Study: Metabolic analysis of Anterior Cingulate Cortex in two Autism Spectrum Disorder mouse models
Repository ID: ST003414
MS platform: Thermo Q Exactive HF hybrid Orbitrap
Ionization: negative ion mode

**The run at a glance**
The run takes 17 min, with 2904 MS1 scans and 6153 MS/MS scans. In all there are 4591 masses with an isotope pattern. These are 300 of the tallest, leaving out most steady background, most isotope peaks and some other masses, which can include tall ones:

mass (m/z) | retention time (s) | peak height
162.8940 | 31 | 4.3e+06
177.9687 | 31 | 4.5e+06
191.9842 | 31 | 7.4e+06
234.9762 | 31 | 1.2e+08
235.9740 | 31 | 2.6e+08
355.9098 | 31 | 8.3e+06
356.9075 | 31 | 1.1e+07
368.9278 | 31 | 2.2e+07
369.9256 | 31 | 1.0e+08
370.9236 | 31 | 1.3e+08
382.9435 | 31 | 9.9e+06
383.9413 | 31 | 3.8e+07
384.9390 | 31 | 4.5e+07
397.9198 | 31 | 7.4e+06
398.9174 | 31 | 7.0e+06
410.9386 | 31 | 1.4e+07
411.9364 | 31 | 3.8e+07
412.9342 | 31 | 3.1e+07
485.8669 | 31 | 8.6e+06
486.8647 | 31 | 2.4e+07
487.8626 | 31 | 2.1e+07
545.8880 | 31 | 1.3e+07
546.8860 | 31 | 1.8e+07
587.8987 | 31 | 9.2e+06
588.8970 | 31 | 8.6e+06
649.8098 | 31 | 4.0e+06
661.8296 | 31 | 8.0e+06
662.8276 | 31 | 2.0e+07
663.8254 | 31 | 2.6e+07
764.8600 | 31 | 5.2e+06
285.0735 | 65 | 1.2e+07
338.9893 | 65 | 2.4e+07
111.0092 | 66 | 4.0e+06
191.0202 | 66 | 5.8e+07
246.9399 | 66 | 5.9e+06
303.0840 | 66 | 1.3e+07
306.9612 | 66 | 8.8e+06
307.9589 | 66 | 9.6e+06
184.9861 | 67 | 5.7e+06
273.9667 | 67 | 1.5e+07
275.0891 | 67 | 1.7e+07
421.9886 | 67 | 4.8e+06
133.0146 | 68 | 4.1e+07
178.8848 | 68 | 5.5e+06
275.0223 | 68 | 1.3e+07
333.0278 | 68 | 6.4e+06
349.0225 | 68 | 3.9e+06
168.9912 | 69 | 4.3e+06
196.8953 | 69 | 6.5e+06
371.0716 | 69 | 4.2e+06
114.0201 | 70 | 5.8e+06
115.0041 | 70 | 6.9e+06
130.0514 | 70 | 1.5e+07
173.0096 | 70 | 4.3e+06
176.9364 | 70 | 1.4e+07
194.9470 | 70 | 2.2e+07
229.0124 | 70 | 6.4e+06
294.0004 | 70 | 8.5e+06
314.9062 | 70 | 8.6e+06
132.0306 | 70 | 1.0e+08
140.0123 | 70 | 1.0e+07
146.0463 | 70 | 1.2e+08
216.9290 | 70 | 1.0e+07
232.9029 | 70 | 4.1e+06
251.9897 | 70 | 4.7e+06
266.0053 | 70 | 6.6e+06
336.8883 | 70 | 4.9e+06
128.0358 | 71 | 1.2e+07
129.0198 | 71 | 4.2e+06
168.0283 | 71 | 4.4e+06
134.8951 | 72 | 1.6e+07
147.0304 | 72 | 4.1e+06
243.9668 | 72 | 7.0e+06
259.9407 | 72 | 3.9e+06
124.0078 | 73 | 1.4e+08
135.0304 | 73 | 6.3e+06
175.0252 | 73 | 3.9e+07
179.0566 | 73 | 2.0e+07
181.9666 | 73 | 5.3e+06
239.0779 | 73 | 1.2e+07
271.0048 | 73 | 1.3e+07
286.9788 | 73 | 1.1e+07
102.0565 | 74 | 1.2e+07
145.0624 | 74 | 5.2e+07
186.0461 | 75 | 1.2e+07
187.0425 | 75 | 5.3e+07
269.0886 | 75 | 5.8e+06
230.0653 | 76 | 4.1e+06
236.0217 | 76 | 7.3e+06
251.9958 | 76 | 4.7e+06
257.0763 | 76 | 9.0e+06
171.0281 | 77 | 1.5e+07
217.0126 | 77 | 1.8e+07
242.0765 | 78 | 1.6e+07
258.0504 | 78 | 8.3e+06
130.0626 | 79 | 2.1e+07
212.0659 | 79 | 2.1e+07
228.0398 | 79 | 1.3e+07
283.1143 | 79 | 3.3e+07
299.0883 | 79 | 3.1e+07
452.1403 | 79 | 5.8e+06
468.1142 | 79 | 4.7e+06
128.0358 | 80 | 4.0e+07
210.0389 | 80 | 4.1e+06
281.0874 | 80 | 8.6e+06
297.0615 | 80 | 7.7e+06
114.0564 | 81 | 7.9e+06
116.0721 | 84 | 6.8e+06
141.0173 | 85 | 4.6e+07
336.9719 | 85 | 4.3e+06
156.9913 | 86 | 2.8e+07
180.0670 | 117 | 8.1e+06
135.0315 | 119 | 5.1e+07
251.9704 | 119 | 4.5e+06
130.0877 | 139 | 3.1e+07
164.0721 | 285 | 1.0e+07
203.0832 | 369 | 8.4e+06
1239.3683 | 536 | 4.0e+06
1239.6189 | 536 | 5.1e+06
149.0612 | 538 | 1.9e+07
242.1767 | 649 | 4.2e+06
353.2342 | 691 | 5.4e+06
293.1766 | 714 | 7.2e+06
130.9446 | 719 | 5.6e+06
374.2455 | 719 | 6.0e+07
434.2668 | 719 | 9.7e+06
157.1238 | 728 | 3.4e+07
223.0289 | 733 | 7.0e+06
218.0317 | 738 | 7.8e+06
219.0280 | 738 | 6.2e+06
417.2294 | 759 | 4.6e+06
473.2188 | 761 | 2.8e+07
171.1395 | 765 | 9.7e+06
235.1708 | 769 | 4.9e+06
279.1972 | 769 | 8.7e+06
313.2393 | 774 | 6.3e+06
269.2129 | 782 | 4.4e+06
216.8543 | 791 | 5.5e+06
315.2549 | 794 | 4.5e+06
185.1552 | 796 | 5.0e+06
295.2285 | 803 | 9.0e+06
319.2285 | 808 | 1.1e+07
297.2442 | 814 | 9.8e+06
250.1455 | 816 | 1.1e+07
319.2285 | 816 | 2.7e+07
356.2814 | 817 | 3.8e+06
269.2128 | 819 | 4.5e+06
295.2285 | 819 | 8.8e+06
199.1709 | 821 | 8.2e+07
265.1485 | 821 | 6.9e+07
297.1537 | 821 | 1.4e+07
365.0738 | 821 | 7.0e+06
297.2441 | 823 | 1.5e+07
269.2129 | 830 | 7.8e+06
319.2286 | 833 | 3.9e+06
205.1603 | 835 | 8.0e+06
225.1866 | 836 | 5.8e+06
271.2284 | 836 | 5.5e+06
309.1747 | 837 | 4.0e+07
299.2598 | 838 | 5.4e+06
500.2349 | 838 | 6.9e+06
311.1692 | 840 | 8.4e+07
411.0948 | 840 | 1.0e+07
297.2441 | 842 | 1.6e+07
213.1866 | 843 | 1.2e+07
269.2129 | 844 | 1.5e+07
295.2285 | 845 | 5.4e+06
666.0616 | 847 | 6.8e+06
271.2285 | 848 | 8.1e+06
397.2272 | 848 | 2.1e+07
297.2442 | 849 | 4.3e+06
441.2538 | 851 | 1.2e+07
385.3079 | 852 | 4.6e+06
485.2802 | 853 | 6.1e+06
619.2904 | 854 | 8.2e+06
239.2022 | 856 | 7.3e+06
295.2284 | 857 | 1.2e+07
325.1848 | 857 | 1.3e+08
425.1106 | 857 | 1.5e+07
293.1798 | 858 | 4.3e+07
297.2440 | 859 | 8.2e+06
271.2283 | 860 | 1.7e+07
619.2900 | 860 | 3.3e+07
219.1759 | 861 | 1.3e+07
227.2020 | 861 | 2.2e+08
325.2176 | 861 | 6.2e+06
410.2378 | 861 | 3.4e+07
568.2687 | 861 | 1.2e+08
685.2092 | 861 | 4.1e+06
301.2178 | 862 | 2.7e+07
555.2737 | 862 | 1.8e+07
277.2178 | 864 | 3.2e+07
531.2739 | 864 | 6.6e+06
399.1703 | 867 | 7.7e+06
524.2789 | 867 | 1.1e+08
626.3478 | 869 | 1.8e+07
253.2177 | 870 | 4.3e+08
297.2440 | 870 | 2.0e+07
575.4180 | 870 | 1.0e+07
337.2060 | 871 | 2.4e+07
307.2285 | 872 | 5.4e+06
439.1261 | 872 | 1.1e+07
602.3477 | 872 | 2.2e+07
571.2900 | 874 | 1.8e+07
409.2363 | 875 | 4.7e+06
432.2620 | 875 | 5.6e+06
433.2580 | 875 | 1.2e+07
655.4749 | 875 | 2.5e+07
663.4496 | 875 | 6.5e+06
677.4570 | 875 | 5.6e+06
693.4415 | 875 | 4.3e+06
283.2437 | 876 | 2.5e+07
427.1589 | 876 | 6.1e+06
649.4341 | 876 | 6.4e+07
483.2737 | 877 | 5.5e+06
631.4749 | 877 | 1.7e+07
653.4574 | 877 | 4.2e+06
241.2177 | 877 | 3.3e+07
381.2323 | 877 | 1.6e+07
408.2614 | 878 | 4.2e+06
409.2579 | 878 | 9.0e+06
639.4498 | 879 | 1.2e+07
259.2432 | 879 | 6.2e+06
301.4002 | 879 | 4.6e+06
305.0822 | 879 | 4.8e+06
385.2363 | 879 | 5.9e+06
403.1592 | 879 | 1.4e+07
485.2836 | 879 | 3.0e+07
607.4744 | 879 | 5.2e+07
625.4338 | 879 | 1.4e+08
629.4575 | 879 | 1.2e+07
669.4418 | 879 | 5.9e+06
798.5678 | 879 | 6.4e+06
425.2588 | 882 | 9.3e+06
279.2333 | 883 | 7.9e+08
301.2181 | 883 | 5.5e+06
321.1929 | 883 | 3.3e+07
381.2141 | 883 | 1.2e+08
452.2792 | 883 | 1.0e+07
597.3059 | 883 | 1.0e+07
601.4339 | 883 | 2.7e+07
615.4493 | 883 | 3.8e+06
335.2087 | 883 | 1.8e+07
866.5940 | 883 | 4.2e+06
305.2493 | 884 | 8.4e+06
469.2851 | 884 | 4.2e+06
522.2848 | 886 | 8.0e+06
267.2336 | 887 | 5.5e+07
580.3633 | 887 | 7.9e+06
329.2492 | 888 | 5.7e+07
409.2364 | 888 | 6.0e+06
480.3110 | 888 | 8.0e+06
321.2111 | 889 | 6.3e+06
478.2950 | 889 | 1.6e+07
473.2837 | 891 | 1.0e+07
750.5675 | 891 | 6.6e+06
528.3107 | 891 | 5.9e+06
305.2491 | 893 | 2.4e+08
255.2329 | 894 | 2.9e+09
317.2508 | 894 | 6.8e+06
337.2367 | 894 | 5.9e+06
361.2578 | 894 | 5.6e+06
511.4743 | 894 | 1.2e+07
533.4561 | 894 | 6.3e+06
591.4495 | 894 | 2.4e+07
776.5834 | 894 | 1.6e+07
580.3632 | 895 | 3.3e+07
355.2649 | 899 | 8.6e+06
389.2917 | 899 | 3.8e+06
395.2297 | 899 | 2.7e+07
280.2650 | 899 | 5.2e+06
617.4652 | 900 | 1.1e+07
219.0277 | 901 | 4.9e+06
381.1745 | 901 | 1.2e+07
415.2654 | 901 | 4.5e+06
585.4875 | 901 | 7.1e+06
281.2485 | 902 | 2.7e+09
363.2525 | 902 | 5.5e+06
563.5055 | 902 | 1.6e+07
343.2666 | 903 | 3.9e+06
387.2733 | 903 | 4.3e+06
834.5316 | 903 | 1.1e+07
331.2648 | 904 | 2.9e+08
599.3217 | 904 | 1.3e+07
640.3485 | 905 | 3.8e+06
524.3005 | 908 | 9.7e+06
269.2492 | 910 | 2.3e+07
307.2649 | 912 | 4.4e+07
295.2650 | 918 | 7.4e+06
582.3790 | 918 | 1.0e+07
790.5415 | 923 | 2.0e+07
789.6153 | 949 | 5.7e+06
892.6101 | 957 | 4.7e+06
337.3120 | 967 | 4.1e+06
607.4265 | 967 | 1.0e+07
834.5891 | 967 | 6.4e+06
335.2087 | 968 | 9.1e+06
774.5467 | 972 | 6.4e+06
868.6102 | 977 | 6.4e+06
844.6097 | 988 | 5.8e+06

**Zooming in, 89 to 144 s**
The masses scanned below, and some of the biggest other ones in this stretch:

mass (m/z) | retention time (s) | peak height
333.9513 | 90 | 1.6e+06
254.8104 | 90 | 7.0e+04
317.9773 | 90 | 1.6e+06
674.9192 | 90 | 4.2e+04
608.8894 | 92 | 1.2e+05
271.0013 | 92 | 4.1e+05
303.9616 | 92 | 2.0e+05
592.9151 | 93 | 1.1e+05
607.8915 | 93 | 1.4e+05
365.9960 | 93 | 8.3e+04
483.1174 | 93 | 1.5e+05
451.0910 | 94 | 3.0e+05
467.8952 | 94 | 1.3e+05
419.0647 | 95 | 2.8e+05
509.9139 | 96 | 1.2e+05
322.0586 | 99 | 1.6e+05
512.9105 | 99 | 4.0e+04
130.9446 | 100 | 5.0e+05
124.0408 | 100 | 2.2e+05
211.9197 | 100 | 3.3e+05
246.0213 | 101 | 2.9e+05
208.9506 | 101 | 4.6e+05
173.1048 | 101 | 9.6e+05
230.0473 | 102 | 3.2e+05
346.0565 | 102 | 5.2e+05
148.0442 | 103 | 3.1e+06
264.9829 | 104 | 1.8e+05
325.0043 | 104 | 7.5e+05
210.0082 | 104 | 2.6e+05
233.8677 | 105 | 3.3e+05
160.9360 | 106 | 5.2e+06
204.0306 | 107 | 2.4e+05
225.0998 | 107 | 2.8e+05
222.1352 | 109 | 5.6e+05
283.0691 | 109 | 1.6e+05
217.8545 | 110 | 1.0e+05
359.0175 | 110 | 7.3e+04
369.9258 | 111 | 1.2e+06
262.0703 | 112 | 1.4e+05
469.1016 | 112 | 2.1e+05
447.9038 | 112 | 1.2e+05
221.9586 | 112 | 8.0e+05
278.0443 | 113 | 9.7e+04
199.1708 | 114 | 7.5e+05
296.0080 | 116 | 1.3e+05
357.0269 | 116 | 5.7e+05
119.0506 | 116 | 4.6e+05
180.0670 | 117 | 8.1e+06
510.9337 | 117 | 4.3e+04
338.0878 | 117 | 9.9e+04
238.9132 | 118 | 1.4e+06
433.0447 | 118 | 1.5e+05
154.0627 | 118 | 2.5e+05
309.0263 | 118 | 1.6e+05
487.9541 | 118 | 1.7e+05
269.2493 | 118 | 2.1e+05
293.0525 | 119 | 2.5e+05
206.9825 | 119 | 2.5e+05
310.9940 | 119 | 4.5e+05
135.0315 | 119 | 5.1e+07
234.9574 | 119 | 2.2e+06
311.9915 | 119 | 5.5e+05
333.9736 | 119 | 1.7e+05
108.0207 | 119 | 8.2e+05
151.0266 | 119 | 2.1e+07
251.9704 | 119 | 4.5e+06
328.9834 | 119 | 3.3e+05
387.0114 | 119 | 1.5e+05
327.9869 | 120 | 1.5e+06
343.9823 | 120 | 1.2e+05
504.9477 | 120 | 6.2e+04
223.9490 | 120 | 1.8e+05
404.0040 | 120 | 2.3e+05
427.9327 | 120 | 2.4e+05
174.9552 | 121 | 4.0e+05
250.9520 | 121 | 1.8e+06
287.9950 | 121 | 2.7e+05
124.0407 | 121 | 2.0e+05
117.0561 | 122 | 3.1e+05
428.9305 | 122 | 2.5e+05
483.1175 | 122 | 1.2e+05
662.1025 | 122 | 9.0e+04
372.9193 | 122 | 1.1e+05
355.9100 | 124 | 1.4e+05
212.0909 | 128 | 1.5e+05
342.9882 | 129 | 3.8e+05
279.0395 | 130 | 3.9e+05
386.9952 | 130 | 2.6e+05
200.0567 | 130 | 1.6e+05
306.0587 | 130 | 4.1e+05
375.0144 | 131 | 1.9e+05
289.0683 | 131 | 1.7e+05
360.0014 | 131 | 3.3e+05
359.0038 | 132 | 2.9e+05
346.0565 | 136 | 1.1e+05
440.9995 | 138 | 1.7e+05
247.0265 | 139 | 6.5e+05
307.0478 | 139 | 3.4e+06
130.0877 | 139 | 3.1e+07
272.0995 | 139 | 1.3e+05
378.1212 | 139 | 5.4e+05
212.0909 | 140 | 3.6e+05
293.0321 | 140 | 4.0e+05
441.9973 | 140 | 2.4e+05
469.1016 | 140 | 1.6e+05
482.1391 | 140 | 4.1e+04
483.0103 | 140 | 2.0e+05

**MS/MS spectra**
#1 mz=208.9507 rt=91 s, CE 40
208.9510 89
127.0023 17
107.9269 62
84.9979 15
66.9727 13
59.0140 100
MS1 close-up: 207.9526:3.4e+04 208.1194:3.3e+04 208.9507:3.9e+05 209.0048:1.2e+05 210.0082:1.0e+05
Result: Reads as inorganic or metal-containing ion. This scan alone may not settle the call. Confidence 0.78.

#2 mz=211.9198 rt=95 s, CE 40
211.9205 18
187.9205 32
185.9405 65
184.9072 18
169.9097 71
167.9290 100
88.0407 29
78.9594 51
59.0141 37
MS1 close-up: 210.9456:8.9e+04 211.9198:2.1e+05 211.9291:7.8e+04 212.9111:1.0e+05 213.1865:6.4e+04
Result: Reads as inorganic or metal-containing ion. Confidence 0.80.

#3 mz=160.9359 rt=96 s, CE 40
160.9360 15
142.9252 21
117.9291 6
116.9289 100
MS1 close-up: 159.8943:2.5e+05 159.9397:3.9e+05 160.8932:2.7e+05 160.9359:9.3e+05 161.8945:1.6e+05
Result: Reads as inorganic or metal-containing ion. Confidence 0.80.

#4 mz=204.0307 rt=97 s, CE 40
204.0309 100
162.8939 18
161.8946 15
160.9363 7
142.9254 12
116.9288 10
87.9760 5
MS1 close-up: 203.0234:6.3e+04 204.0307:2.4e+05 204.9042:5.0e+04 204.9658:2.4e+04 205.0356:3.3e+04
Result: Reads as inorganic or metal-containing ion. Confidence 0.80.

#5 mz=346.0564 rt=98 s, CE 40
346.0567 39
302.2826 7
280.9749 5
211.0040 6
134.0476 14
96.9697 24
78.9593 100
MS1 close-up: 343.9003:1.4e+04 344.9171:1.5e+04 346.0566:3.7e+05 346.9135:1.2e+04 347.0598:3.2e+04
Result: Likely adenosine 5'-monophosphate, Nc1ncnc2c1ncn2C1OC(COP(=O)(O)O)C(O)C1O (C10H14N5O7P, [M-H]-). Confidence 0.85. Likely class: Purine nucleotides.
Ranked candidates for C10H14N5O7P [M-H]-: adenosine 5'-monophosphate, Nc1ncnc2c1ncn2C1OC(COP(=O)(O)O)C(O)C1O, p=0.85; something else, p=0.15
Annotated peaks: 78.9593: O3P- metaphosphate; 96.9697: H2O4P- dihydrogen phosphate; 134.0476: C5H4N5- deprotonated adenine; 211.0040: C6H4N4O3P-; 346.0567: C10H13N5O7P- precursor

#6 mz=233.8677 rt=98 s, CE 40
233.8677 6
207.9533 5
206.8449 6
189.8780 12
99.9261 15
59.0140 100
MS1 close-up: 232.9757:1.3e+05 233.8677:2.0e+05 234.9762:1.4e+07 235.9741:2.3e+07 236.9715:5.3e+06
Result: Reads as inorganic or metal-containing ion. Confidence 0.80.

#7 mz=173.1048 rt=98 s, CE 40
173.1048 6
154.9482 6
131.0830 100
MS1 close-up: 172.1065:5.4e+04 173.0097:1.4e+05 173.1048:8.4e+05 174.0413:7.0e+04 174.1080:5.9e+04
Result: Composition C6H13N4O2-; not identified further. Confidence 1.00.
Annotated peaks: 131.0830: C5H11N2O2-; 173.1048: C6H13N4O2- precursor

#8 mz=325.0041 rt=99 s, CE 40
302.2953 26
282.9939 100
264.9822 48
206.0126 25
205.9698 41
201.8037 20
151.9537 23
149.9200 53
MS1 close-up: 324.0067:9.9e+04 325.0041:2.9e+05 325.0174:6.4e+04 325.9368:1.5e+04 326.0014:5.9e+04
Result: Reads as inorganic or metal-containing ion. Confidence 0.80.

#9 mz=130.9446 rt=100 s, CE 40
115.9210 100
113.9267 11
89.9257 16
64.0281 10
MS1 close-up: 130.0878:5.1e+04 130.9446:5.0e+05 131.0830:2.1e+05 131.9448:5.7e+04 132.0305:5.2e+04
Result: Reads as inorganic or metal-containing ion. This scan alone may not settle the call. Confidence 0.78.

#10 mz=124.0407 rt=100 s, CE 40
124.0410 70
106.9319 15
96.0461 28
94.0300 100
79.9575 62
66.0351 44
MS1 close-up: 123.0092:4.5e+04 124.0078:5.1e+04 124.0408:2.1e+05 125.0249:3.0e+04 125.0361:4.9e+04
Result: C6H6NO2-; most likely C6H7NO2 as [M-H]-. No structure assigned. Confidence 0.99.
Ranked candidates for C6H7NO2 [M-H]-: 5-(hydroxymethyl)-1H-pyrrole-2-carbaldehyde, O=Cc1ccc(CO)[nH]1, p=0.26; 4-(hydroxymethyl)-1H-pyrrole-2-carbaldehyde, O=Cc1cc(CO)c[nH]1, p=0.21; 3-(hydroxymethyl)-1H-pyrrole-2-carbaldehyde, O=Cc1[nH]ccc1CO, p=0.05; something else, p=0.48
Annotated peaks: 66.0351: C4H4N-; 94.0300: C5H4NO-; 96.0461: C5H6NO-; 124.0410: C6H6NO2- precursor

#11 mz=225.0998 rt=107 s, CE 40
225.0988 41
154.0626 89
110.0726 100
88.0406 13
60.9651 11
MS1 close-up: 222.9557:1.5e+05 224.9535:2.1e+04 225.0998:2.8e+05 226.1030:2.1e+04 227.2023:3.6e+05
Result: C9H13N4O3-; most likely C9H14N4O3 as [M-H]-. No structure assigned. Confidence 0.98.
Ranked candidates for C9H14N4O3 [M-H]-: Carnosine, NCCC(=O)NC(Cc1cnc[nH]1)C(=O)O, p=0.14; Alanylhistidine, CC(N)C(=O)NC(Cc1cnc[nH]1)C(=O)O, p=0.04; something else, p=0.82
Annotated peaks: 88.0406: C3H6NO2-; 110.0726: C5H8N3-; 154.0626: C6H8N3O2-; 225.0988: C9H13N4O3- precursor

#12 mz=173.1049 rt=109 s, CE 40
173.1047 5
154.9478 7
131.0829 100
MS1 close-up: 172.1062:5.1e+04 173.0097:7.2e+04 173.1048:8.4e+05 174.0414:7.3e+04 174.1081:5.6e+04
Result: Composition C6H13N4O2-; not identified further. Confidence 1.00. Likely class: Carboxylic acids and derivatives.
Annotated peaks: 131.0829: C5H11N2O2-; 173.1047: C6H13N4O2- precursor

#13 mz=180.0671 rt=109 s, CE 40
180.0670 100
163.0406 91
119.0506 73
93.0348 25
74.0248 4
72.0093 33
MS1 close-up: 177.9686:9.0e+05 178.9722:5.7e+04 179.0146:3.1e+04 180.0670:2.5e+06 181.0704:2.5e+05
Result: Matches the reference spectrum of Tyrosine. Formula C9H11NO3, ion [M-H]-, structure NC(Cc1ccc(O)cc1)C(=O)O.
Annotated peaks: 72.0093: C2H2NO2-; 74.0248: C2H4NO2- glycinate; 93.0348: C6H5O- (piece *c1ccc(O)cc1); 119.0506: C8H7O-; 163.0406: C9H7O3-; 180.0670: C9H10NO3- precursor

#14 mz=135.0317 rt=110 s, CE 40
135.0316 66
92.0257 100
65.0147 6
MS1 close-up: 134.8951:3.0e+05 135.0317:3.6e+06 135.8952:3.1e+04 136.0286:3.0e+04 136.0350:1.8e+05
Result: Composition C5H3N4O-; not identified further. Confidence 1.00.
Annotated peaks: 65.0147: C3HN2-; 92.0257: C4H2N3-; 135.0316: C5H3N4O- precursor

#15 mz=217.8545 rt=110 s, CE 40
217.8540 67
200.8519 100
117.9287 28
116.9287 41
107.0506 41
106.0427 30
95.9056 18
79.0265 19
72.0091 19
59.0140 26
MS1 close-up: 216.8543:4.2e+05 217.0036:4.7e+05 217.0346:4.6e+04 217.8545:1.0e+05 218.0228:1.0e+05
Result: Reads as inorganic or metal-containing ion. Confidence 0.80. The spectrum may be mixed.

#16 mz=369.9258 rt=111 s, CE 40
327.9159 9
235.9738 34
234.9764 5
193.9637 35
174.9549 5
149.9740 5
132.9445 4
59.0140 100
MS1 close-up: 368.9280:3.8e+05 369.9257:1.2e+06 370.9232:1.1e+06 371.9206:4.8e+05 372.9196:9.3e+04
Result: Reads as inorganic or metal-containing ion. Confidence 0.80.

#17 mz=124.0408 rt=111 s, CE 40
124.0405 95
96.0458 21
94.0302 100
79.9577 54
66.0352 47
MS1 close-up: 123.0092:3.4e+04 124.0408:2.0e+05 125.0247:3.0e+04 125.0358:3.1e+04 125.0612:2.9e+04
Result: C6H6NO2-; most likely C6H7NO2 as [M-H]-. No structure assigned. Confidence 0.99. Likely class: Organooxygen compounds.
Ranked candidates for C6H7NO2 [M-H]-: 5-(hydroxymethyl)-1H-pyrrole-2-carbaldehyde, O=Cc1ccc(CO)[nH]1, p=0.26; 4-(hydroxymethyl)-1H-pyrrole-2-carbaldehyde, O=Cc1cc(CO)c[nH]1, p=0.21; 3-(hydroxymethyl)-1H-pyrrole-2-carbaldehyde, O=Cc1[nH]ccc1CO, p=0.05; something else, p=0.48
Annotated peaks: 66.0352: C4H4N-; 94.0302: C5H4NO-; 96.0458: C5H6NO-; 124.0405: C6H6NO2- precursor

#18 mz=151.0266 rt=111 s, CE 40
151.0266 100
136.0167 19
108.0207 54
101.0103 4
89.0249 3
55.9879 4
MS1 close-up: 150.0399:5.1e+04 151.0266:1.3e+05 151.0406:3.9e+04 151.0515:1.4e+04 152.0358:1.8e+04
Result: C5H3N4O2-; most likely C5H4N4O2 as [M-H]-. No structure assigned. Confidence 0.98.
Ranked candidates for C5H4N4O2 [M-H]-: Oxypurinol, O=c1nc2[nH][nH]cc-2c(=O)[nH]1, p=0.47; something else, p=0.53
Annotated peaks: 108.0207: C4H2N3O-; 151.0266: C5H3N4O2- precursor

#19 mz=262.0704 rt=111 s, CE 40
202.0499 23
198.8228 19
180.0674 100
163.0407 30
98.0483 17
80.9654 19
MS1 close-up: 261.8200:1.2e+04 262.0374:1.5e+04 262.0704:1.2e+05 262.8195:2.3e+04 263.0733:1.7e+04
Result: Losses from the precursor: C2H4O2 to 202.0499. Tentative formulas, best first: C11H11F3NO3-, score 0.13. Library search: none.

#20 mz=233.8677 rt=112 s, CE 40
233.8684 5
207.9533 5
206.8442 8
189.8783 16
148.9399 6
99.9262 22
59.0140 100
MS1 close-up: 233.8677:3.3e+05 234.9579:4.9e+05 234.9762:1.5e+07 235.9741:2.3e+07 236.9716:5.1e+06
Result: Reads as inorganic or metal-containing ion. Confidence 0.80.

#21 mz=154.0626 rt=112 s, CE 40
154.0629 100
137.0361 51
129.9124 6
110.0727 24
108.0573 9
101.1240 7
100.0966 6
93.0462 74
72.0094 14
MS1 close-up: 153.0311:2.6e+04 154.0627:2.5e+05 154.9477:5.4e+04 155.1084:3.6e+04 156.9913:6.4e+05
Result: Composition C6H8N3O2-; not identified further. Confidence 1.00.
Annotated peaks: 72.0094: C2H2NO2-; 93.0462: C5H5N2-; 108.0573: C5H6N3-; 110.0727: C5H8N3-; 137.0361: C6H5N2O2-; 154.0629: C6H8N3O2- precursor

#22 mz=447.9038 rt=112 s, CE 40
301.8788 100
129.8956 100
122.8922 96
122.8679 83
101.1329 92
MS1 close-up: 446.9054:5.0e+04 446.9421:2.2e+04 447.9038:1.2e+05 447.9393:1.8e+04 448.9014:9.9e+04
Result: Reads as inorganic or metal-containing ion. Confidence 0.65.

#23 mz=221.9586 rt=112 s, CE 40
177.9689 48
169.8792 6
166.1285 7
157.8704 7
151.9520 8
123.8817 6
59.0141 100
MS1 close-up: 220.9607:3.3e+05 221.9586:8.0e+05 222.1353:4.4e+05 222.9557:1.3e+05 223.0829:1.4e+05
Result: Losses from the precursor: CO2 to 177.9689. No formula scored well. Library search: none.

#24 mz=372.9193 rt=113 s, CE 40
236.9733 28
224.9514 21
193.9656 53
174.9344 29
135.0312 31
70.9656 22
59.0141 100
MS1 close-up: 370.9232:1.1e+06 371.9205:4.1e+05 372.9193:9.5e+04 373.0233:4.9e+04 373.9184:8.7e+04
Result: No formula scored well. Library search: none.

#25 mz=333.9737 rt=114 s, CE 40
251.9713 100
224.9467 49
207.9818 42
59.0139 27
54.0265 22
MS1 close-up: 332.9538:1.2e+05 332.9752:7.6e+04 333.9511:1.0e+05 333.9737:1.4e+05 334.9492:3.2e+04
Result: Reads as inorganic or metal-containing ion. Confidence 0.65.

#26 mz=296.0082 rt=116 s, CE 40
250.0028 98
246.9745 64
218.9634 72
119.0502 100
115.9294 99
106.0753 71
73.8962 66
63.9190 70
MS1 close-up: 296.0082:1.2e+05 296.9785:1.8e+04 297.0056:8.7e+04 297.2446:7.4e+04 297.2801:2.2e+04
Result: Reads as inorganic or metal-containing ion. Confidence 0.65.

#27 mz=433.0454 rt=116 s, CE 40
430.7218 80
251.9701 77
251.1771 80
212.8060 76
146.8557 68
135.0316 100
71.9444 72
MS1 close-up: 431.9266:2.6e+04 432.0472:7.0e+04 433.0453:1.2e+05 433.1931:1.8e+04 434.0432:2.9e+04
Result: Reads as inorganic or metal-containing ion. Confidence 0.65.

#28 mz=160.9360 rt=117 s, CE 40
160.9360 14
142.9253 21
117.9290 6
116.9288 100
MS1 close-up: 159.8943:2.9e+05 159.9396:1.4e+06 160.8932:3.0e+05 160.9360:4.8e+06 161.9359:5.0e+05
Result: Reads as inorganic or metal-containing ion. Confidence 0.80.

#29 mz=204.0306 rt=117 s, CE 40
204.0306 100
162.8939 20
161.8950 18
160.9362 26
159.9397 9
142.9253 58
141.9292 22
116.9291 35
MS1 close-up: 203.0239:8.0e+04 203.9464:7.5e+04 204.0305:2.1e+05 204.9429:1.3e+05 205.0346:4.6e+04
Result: Reads as inorganic or metal-containing ion. Confidence 0.80.

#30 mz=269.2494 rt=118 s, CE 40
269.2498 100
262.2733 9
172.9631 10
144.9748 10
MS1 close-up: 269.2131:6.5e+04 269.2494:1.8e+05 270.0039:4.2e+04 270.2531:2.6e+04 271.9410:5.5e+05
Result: Composition C17H33O2-; not identified further.

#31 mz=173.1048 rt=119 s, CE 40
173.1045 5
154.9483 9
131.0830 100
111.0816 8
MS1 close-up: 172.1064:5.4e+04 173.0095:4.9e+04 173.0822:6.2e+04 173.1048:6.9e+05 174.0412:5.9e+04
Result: C6H13N4O2-; most likely C6H14N4O2 as [M-H]-. No structure assigned. This scan alone may not settle the call. Confidence 0.93.
Ranked candidates for C6H14N4O2 [M-H]-: Arginine, NC(N)=NCCCC(N)C(=O)O, p=0.40; 3-amino-5-(diaminomethylideneamino)pentanoic acid, N=C(N)NCCC(N)CC(=O)O, p=0.04; 2-amino-4-[carbamimidoyl(methyl)amino]butanoic acid, CN(CCC(N)C(=O)O)C(=N)N, p=0.03; something else, p=0.53
Annotated peaks: 131.0830: C5H11N2O2-; 173.1045: C6H13N4O2- precursor

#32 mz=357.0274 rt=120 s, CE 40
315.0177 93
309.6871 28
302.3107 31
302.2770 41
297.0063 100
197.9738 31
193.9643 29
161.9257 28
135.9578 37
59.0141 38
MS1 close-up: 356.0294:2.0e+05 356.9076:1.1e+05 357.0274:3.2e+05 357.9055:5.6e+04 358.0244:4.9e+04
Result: Losses from the precursor: C2H2O to 315.0177, C2H4O2 to 297.0063. No formula scored well. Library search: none.

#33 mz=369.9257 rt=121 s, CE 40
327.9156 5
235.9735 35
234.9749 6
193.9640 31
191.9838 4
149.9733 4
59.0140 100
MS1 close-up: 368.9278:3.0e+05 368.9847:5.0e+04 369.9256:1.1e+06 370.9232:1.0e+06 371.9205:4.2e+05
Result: Reads as inorganic or metal-containing ion. Confidence 0.80.

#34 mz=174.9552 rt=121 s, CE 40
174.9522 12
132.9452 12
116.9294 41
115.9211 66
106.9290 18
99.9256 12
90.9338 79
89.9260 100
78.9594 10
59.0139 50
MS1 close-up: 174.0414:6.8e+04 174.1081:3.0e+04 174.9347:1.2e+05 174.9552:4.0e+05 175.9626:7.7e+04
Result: Reads as inorganic or metal-containing ion. Confidence 0.80.

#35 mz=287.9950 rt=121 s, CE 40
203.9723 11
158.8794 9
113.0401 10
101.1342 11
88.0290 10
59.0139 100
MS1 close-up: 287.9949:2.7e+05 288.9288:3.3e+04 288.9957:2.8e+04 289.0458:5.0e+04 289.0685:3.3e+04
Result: No formula scored well. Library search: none.

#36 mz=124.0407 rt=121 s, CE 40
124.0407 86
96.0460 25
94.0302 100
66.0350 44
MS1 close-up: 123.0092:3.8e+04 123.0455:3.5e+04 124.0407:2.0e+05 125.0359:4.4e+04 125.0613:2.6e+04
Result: C6H6NO2-; most likely C6H7NO2 as [M-H]-. No structure assigned. Confidence 1.00.
Ranked candidates for C6H7NO2 [M-H]-: 5-(hydroxymethyl)-1H-pyrrole-2-carbaldehyde, O=Cc1ccc(CO)[nH]1, p=0.24; 4-(hydroxymethyl)-1H-pyrrole-2-carbaldehyde, O=Cc1cc(CO)c[nH]1, p=0.13; 3-(hydroxymethyl)-1H-pyrrole-2-carbaldehyde, O=Cc1[nH]ccc1CO, p=0.09; something else, p=0.54
Annotated peaks: 66.0350: C4H4N-; 94.0302: C5H4NO-; 96.0460: C5H6NO-; 124.0407: C6H6NO2- precursor

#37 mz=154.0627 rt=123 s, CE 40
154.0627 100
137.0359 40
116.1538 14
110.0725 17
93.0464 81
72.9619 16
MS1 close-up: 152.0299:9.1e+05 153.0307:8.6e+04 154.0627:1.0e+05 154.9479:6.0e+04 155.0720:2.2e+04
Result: Composition C6H8N3O2-; not identified further. Confidence 1.00.
Annotated peaks: 93.0464: C5H5N2-; 110.0725: C5H8N3-; 137.0359: C6H5N2O2-; 154.0627: C6H8N3O2- precursor

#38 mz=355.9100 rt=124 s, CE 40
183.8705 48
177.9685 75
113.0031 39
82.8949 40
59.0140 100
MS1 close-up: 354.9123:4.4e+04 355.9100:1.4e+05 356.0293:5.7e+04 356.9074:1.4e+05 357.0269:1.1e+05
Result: Reads as inorganic or metal-containing ion. This scan alone may not settle the call. Confidence 0.78.

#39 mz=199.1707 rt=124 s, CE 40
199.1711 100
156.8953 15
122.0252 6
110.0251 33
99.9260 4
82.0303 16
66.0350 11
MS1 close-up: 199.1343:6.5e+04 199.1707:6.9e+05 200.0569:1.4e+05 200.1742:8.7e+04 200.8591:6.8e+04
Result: Composition C12H23O2-; not identified further.

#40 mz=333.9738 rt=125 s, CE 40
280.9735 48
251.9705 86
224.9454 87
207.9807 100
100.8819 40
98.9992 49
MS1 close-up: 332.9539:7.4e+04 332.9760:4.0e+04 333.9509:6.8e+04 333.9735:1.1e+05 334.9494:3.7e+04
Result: Reads as inorganic or metal-containing ion. This scan alone may not settle the call. Confidence 0.78.

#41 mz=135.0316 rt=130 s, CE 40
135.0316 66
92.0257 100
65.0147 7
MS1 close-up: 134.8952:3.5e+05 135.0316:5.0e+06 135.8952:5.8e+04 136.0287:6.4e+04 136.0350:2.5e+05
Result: C5H3N4O-; most likely C5H4N4O as [M-H]-. No structure assigned. Confidence 1.00.
Ranked candidates for C5H4N4O [M-H]-: Hypoxanthine, Oc1ncnc2nc[nH]c12, p=0.26; Allopurinol, Oc1ncnc2n[nH]cc12, p=0.16; 2-Hydroxypurine, O=c1ncc2[nH]cnc2[nH]1, p=0.05; something else, p=0.53
Annotated peaks: 65.0147: C3HN2-; 92.0257: C4H2N3-; 135.0316: C5H3N4O- precursor

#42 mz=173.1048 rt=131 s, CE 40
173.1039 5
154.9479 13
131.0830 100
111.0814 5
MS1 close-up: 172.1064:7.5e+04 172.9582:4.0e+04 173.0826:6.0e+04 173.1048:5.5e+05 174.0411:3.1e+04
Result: [M-H]- of C6H14N4O2: Arginine, NC(N)=NCCCC(N)C(=O)O. Confidence 0.91.
Ranked candidates for C6H14N4O2 [M-H]-: Arginine, NC(N)=NCCCC(N)C(=O)O, p=0.91; something else, p=0.09
Annotated peaks: 131.0830: C5H11N2O2-; 173.1039: C6H13N4O2- precursor

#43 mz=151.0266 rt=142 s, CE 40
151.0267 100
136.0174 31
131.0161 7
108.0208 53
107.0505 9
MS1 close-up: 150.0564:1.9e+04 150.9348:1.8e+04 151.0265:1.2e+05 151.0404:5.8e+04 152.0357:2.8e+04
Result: C5H3N4O2-; most likely C5H4N4O2 as [M-H]-. No structure assigned. Confidence 0.98.
Ranked candidates for C5H4N4O2 [M-H]-: Oxypurinol, O=c1nc2[nH][nH]cc-2c(=O)[nH]1, p=0.48; something else, p=0.52
Annotated peaks: 108.0208: C4H2N3O-; 151.0267: C5H3N4O2- precursor

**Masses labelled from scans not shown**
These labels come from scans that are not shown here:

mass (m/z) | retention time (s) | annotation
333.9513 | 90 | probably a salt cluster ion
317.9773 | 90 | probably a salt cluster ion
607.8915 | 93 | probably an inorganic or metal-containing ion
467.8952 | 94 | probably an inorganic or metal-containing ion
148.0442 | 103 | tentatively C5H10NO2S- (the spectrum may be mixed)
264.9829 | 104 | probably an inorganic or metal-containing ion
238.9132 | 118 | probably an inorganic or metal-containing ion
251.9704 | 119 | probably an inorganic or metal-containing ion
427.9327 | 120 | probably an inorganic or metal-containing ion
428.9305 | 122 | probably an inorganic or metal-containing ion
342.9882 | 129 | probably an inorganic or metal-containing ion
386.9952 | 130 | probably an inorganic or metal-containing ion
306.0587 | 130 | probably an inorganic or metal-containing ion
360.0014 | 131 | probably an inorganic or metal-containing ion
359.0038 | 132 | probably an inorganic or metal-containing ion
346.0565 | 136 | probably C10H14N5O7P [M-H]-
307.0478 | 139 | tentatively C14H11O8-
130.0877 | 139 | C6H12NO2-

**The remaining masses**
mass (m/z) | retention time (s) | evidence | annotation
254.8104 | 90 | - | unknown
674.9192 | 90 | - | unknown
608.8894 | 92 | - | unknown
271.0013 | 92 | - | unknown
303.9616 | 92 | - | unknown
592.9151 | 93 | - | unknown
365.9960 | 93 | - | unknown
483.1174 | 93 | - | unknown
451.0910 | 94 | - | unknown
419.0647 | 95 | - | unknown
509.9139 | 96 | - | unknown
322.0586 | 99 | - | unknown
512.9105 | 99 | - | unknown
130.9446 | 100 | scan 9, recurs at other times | probably an inorganic or metal-containing ion (perhaps background, or a peak's tail)
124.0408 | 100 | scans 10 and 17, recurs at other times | probably C6H7NO2 [M-H]- (perhaps background, or a peak's tail)
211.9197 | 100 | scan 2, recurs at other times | probably an inorganic or metal-containing ion (perhaps background, or a peak's tail)
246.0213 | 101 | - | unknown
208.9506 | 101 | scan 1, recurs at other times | probably an inorganic or metal-containing ion (perhaps background, or a peak's tail)
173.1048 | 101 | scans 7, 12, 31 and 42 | Arginine, C6H14N4O2 [M-H]-
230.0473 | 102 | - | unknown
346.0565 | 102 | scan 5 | likely adenosine 5'-monophosphate, C10H14N5O7P [M-H]-
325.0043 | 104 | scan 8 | probably an inorganic or metal-containing ion
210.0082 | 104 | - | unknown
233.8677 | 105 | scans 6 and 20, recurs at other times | probably an inorganic or metal-containing ion (perhaps background, or a peak's tail)
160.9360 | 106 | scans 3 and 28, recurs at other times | probably an inorganic or metal-containing ion (perhaps background, or a peak's tail)
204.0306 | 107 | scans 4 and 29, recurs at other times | probably an inorganic or metal-containing ion (perhaps background, or a peak's tail)
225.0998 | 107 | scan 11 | probably C9H14N4O3 [M-H]-
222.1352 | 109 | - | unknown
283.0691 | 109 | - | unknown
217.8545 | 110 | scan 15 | probably an inorganic or metal-containing ion
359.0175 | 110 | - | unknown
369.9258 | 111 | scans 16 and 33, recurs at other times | probably an inorganic or metal-containing ion (perhaps background, or a peak's tail)
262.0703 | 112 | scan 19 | unknown
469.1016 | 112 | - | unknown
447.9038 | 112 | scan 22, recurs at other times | probably an inorganic or metal-containing ion (perhaps background, or a peak's tail)
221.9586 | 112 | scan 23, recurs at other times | unknown (perhaps background, or a peak's tail)
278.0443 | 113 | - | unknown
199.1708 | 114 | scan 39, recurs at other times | probably C12H23O2- (perhaps background, or a peak's tail)
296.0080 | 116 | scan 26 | probably an inorganic or metal-containing ion
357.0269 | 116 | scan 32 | unknown
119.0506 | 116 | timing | probably an in-source fragment of the molecule that gives 180.0670 (putatively Tyrosine)
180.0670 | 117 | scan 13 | putatively Tyrosine, C9H11NO3 [M-H]-
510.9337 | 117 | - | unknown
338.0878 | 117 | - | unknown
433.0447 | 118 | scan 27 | probably an inorganic or metal-containing ion
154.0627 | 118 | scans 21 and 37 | C6H8N3O2-
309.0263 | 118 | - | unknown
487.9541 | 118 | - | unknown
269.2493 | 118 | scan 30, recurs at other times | probably C17H33O2- (perhaps background, or a peak's tail)
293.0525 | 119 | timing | probably [2M+Na-2H]- of the molecule that gives 135.0315 (C5H4N4O)
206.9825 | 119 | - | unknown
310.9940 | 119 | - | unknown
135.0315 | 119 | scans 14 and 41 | probably C5H4N4O [M-H]-
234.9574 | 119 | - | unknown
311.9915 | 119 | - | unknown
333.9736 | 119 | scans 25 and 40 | probably an inorganic or metal-containing ion
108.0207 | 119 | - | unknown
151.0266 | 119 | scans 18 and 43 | probably C5H4N4O2 [M-H]-
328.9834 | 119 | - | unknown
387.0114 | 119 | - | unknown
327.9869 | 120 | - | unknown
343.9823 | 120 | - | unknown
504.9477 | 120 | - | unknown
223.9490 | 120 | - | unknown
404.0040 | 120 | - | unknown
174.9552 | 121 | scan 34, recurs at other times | probably an inorganic or metal-containing ion (perhaps background, or a peak's tail)
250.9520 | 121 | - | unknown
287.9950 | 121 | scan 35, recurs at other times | unknown (perhaps background, or a peak's tail)
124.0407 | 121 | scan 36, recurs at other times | probably C6H7NO2 [M-H]- (perhaps background, or a peak's tail)
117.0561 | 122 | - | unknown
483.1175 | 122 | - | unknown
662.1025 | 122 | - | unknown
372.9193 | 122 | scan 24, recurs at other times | unknown (perhaps background, or a peak's tail)
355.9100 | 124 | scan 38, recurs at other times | probably an inorganic or metal-containing ion (perhaps background, or a peak's tail)
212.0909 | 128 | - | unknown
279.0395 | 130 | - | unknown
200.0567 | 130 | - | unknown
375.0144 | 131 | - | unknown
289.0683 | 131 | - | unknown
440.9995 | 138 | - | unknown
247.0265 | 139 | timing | probably [M-H]- of the molecule that gives 307.0478 (tentatively C12H8O6)
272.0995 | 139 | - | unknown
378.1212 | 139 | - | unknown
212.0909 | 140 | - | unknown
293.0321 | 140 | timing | probably [M+HCOO]- of the molecule that gives 307.0478 (tentatively C12H8O6)
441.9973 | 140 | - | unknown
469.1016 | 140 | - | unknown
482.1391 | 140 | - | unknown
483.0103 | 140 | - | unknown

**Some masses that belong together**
- At 117 s, 2 masses probably come from one molecule, putatively Tyrosine (C9H11NO3): 180.0670 [M-H]- and 119.0506 fragment.
- At 119 s, 2 masses probably come from one molecule, C5H4N4O: 135.0315 [M-H]- and 293.0525 [2M+Na-2H]-.
- At 139 s, 3 masses probably come from one molecule, C12H8O6: 307.0478 [M+CH3COO]-, 247.0265 [M-H]- and 293.0321 [M+HCOO]-.